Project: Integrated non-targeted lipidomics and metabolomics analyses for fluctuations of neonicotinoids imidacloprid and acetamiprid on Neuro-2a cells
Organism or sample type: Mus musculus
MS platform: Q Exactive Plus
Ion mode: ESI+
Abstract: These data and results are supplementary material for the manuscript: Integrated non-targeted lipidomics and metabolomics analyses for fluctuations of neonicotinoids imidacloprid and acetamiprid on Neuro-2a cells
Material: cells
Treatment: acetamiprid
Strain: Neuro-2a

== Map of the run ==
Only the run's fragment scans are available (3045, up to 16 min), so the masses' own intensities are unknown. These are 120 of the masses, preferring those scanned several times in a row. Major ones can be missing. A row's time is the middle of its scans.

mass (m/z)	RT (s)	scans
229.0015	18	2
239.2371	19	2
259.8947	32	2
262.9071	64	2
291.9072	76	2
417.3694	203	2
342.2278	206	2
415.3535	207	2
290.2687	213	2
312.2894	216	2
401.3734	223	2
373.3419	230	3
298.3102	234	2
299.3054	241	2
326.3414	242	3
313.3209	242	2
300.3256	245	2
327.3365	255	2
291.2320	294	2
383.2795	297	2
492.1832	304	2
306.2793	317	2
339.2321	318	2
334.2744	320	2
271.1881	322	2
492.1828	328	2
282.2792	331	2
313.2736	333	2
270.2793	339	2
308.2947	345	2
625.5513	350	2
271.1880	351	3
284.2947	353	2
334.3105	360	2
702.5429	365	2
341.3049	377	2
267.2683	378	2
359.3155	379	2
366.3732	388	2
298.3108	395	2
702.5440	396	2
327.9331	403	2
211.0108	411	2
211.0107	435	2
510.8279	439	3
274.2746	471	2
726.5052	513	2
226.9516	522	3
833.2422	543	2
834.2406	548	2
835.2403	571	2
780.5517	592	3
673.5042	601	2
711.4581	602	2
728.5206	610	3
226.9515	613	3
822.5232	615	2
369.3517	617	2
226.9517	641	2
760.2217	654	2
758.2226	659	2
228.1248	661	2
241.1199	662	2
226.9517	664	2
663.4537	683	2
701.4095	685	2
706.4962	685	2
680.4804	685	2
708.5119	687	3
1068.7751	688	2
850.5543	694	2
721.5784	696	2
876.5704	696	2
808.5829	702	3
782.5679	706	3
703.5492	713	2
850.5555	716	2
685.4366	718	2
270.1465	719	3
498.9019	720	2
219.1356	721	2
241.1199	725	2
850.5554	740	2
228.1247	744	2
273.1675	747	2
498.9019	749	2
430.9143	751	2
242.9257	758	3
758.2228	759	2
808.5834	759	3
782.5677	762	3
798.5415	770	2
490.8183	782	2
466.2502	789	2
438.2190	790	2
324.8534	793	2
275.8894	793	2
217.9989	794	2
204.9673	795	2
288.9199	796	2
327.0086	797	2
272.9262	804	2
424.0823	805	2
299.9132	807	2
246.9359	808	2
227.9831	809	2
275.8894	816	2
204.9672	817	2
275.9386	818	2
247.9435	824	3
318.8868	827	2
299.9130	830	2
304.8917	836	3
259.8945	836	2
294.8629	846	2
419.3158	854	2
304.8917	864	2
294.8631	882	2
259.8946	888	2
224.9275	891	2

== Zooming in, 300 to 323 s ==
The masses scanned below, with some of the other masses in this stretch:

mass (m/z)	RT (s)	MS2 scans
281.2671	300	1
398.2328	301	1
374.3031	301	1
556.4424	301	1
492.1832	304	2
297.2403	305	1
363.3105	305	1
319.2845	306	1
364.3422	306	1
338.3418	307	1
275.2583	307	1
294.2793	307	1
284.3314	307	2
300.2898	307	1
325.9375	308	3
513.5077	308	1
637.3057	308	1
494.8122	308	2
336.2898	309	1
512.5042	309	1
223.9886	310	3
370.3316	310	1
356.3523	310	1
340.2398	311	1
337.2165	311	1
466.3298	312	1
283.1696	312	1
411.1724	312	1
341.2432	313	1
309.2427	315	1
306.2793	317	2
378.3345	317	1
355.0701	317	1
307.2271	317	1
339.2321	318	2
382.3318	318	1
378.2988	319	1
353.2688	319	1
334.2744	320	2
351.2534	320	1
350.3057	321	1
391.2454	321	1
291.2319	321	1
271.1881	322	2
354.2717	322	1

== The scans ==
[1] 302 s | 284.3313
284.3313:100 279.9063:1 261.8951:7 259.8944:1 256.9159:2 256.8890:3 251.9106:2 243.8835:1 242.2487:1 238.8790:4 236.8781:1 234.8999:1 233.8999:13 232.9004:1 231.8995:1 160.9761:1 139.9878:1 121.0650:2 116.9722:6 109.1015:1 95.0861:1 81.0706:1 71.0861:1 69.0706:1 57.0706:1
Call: Reads as inorganic or metal-containing ion.

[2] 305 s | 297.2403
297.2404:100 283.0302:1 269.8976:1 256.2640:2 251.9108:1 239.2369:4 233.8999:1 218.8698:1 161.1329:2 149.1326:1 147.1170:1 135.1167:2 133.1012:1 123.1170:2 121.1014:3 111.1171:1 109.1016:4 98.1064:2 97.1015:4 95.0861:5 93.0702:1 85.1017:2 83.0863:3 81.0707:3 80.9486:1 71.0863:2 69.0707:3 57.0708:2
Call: Likely formula C16H34O3 ([M+Na]+, ion C16H34NaO3+). Another ion of the same compound would help confirm this.
Peaks: 297.2404 precursor; 239.2369 C16H31O+; 149.1326 C11H17+; 135.1167 C10H15+; 123.1170 C9H15+; 121.1014 C9H13+; 111.1171 C8H15+; 109.1016 C8H13+; 97.1015 C7H13+; 95.0861 C7H11+; 93.0702 C7H9+; 85.1017 C6H13+; 83.0863 C6H11+; 81.0707 C6H9+; 71.0863 C5H11+; 69.0707 C5H9+; 57.0708 C4H9+

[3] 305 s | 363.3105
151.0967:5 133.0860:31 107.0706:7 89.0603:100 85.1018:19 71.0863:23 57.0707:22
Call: Formula C20H42O5, ion [M+H]+. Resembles 3,6,9,12-Tetraoxatetracosan-1-ol (C(CCCCCCC)CCCCOCCOCCOCCOCCO) but not peak for peak; possibly an isomer. The spectrum does not place double bonds or branches.
Peaks: 151.0967 C6H15O4+; 107.0706 C4H11O3+; 85.1018 C6H13+; 71.0863 C5H11+; 57.0707 C4H9+

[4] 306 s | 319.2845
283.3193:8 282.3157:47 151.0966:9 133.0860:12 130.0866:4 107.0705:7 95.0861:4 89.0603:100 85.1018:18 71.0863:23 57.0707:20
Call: [M+H]+ of C18H38O4; probably Triethylene Glycol Monododecyl Ether, CCCCCCCCCCCCOCCOCCOCCO or a near isomer. Class: Organooxygen compounds.
Peaks: 151.0966 C6H15O4+; 107.0705 C4H11O3+; 95.0861 C7H11+; 85.1018 C6H13+; 71.0863 C5H11+; 57.0707 C4H9+

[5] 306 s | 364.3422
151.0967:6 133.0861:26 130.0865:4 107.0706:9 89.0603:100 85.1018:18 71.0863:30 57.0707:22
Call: [M+NH4]+ of C20H42O4; a weak lead is 2-[2-(2-tetradecoxyethoxy)ethoxy]ethanol, CCCCCCCCCCCCCCOCCOCCOCCO or something close to it. Class: Organooxygen compounds.
Peaks: 151.0967 C6H15O4+; 107.0706 C4H11O3+; 85.1018 C6H13+; 71.0863 C5H11+; 57.0707 C4H9+

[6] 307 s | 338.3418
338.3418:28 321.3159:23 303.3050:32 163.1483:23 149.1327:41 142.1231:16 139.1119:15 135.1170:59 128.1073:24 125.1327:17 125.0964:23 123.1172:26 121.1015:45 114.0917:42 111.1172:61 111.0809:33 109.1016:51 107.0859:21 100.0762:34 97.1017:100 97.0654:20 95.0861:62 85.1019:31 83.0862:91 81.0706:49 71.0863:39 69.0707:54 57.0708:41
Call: Ion formula C22H44NO+; adduct and structure open. Class: Fatty Acyls.
Peaks: 338.3418 precursor; 321.3159 C22H41O+ (NH3 lost); 303.3050 C22H39+ (H2O + NH3 lost); 163.1483 C12H19+; 149.1327 C11H17+; 142.1231 C8H16NO+; 139.1119 C9H15O+; 135.1170 C10H15+; 128.1073 C7H14NO+; 125.1327 C9H17+; 125.0964 C8H13O+; 123.1172 C9H15+; 121.1015 C9H13+; 114.0917 C6H12NO+; 111.1172 C8H15+; 111.0809 C7H11O+; 109.1016 C8H13+; 107.0859 C8H11+; 100.0762 C5H10NO+; 97.1017 C7H13+; 97.0654 C6H9O+; 95.0861 C7H11+; 85.1019 C6H13+; 83.0862 C6H11+; 81.0706 C6H9+; 71.0863 C5H11+; 69.0707 C5H9+; 57.0708 C4H9+

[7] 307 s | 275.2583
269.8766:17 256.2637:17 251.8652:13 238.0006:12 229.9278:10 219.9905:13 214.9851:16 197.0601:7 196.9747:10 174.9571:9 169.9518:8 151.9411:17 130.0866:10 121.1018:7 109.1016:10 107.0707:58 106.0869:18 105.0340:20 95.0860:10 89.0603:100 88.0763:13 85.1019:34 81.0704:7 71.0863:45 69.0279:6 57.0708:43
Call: Elutes with scan 2, and the two masses fit one molecule, C16H34O3, as [M+Na]+ there and [M+H]+ here. The ion is then C16H35O3+.
Peaks: 121.1018 C9H13+; 109.1016 C8H13+; 107.0707 C4H11O3+; 95.0860 C7H11+; 85.1019 C6H13+; 81.0704 C6H9+; 71.0863 C5H11+; 57.0708 C4H9+
Ranked candidates for C16H34O3 [M+H]+: 2-(2-dodecoxyethoxy)ethanol, CCCCCCCCCCCCOCCOCCO, p=44%; 2-[2-(9-methylundecoxy)ethoxy]ethanol, CCC(C)CCCCCCCCOCCOCCO, p=3%; other, p=53%

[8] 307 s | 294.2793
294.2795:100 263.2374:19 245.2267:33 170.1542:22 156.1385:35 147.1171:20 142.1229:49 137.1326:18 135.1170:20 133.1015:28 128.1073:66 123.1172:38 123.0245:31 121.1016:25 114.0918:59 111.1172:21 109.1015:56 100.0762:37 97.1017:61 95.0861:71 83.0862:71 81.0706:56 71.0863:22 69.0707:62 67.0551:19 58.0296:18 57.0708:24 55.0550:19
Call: A weak lead: FA 18:2 amide of methylamine, C19H35NO, [M+H]+.
Peaks: 294.2795 precursor; 263.2374 C18H31O+ (CH5N lost); 245.2267 C18H29+; 170.1542 C10H20NO+; 156.1385 C9H18NO+; 147.1171 C11H15+; 142.1229 C8H16NO+; 137.1326 C10H17+; 135.1170 C10H15+; 133.1015 C10H13+; 128.1073 C7H14NO+; 123.1172 C9H15+; 121.1016 C9H13+; 114.0918 C6H12NO+; 111.1172 C8H15+; 109.1015 C8H13+; 100.0762 C5H10NO+; 97.1017 C7H13+; 95.0861 C7H11+; 83.0862 C6H11+; 81.0706 C6H9+; 71.0863 C5H11+; 69.0707 C5H9+; 67.0551 C5H7+; 58.0296 C2H4NO+; 57.0708 C4H9+; 55.0550 C4H7+

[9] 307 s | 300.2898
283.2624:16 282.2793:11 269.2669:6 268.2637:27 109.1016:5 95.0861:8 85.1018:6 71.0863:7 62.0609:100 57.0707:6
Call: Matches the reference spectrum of Palmitoylethanolamide. Formula C18H37NO2, ion [M+H]+, structure CCCCCCCCCCCCCCCC(=O)NCCO. In shorthand, NAE 16:0. Chain, branch and double-bond positions are not determined. Compound class: Organic acids and derivatives > Carboximidic acids and derivatives.
Peaks: 282.2793 C18H36NO+ (H2O lost); 109.1016 C8H13+; 95.0861 C7H11+; 85.1018 C6H13+; 71.0863 C5H11+; 62.0609 C2H8NO+; 57.0707 C4H9+

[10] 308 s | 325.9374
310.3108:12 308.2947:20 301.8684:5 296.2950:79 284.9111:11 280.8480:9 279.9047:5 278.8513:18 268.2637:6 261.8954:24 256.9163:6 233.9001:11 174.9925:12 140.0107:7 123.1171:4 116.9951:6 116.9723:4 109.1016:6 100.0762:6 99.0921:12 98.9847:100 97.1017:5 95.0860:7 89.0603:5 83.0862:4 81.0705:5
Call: Reads as inorganic or metal-containing ion.

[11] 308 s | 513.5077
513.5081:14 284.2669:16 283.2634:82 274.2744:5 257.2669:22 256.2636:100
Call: Ion formula C32H66NO3+; adduct and structure open. What was isolated is the M+1 isotope of that ion.

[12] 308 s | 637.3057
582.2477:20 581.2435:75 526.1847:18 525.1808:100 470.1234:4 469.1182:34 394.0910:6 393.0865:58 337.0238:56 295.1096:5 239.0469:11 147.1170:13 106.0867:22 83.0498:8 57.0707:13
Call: Tentative composition C33H51O8P2+.
Peaks: 581.2435 C29H43O8P2+ (C4H8 lost); 525.1808 C25H35O8P2+; 469.1182 C21H27O8P2+; 393.0865 C15H23O8P2+; 337.0238 C11H15O8P2+; 295.1096 C15H20O4P+; 239.0469 C11H12O4P+; 147.1170 C11H15+; 83.0498 C5H7O+; 57.0707 C4H9+
Ranked candidates for C33H50O8P2 [M+H]+: CC(C)(C)c1ccc(OP2(=O)OCC3(CO2)COP(=O)(Oc2ccc(C(C)(C)C)cc2C(C)(C)C)OC3)c(C(C)(C)C)c1, p=47%; other, p=53%

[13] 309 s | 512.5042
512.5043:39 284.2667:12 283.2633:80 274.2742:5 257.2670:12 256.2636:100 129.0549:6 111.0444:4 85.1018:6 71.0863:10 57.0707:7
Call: Ion formula C32H66NO3+; adduct and structure open.
Peaks: 512.5043 precursor; 283.2633 C18H35O2+; 274.2742 C16H36NO2+; 256.2636 C16H34NO+; 129.0549 C6H9O3+; 111.0444 C6H7O2+; 85.1018 C6H13+; 71.0863 C5H11+; 57.0707 C4H9+

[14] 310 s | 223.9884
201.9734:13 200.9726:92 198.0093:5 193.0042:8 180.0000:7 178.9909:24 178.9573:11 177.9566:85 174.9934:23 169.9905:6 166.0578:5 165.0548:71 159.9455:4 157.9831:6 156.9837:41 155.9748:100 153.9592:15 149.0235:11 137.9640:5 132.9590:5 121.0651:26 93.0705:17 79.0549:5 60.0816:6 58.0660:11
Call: Unassigned.

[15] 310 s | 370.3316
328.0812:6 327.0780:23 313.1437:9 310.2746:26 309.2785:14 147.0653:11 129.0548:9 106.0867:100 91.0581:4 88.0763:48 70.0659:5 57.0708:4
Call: Likely the lipid FA 18:1 amide of diethanolamine (C22H43NO3, [M+H]+).
Peaks: 310.2746 C19H36NO2+ (C3H8O lost); 309.2785 C20H37O2+ (C2H7NO lost); 129.0548 C6H9O3+; 106.0867 C4H12NO2+; 88.0763 C4H10NO+; 70.0659 C4H8N+; 57.0708 C4H9+

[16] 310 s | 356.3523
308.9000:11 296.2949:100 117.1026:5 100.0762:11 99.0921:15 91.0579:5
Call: Ion formula C22H46NO2+; adduct and structure open.
Peaks: 296.2949 C19H38NO+ (C3H8O lost); 100.0762 C5H10NO+

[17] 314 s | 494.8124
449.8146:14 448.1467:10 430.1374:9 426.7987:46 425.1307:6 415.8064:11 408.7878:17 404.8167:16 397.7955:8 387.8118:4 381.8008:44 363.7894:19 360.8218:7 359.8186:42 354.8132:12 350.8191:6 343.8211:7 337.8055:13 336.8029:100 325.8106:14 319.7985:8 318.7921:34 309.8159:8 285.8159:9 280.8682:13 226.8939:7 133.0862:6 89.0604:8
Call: Reads as inorganic or metal-containing ion.

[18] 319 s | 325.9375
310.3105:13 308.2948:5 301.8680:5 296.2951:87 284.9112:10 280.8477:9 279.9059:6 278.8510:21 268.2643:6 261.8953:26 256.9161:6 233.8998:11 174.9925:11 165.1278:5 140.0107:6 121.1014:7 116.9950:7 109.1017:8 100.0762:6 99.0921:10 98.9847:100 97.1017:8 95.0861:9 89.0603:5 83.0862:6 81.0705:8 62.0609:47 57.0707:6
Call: Reads as inorganic or metal-containing ion.

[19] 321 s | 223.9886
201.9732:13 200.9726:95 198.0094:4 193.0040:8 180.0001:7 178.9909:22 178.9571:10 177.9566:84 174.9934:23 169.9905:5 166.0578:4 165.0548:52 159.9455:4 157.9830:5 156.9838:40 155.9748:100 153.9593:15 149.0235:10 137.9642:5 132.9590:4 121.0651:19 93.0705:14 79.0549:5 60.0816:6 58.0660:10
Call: Reads as inorganic or metal-containing ion. This scan alone may not settle the call.

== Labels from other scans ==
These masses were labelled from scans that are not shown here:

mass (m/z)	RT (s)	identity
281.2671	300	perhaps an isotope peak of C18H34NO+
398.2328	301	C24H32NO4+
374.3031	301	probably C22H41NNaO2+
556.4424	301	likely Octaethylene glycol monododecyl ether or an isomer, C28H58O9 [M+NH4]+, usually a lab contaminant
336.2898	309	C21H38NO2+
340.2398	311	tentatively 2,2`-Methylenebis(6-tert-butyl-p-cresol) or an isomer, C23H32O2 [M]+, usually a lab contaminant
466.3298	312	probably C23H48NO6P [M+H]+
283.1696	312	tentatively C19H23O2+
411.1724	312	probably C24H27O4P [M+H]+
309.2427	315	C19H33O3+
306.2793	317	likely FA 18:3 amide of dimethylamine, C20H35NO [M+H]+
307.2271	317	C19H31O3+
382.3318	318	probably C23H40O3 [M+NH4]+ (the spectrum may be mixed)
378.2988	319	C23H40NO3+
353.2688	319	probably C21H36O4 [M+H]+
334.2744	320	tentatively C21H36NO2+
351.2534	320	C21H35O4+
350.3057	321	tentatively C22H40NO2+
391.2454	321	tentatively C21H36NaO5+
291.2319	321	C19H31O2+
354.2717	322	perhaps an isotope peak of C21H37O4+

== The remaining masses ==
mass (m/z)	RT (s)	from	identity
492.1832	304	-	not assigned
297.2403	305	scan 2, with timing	probably [M+Na]+ of the molecule that gives 275.2583 (C16H34O3)
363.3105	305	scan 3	tentatively 3,6,9,12-Tetraoxatetracosan-1-ol or an isomer, C20H42O5 [M+H]+, usually a lab contaminant
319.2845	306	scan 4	likely Triethylene Glycol Monododecyl Ether or an isomer, C18H38O4 [M+H]+, usually a lab contaminant
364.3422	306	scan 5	tentatively 2-[2-(2-tetradecoxyethoxy)ethoxy]ethanol or an isomer, C20H42O4 [M+NH4]+, usually a lab contaminant
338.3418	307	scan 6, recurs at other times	C22H44NO+ (perhaps background, or a peak's tail)
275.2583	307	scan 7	probably C16H34O3 [M+H]+
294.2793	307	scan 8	tentatively FA 18:2 amide of methylamine, C19H35NO [M+H]+
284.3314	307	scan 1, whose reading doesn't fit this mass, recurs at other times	not assigned (perhaps background, or a peak's tail)
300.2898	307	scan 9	putatively Palmitoylethanolamide or an isomer, C18H37NO2 [M+H]+
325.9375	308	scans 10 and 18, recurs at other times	probably an inorganic or metal-containing ion (perhaps background, or a peak's tail)
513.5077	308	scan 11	perhaps an isotope peak of C32H66NO3+
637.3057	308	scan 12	tentatively C33H51O8P2+
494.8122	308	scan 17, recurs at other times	probably an inorganic or metal-containing ion (perhaps background, or a peak's tail)
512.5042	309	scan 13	C32H66NO3+
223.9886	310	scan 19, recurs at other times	probably an inorganic or metal-containing ion (perhaps background, or a peak's tail)
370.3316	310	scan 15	likely FA 18:1 amide of diethanolamine, C22H43NO3 [M+H]+, usually a lab contaminant
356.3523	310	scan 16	C22H46NO2+
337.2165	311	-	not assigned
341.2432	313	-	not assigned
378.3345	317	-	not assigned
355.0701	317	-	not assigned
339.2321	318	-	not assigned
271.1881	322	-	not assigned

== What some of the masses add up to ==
- At 307 s, 2 masses probably come from one molecule, C16H34O3: 275.2583 [M+H]+ and 297.2403 [M+Na]+.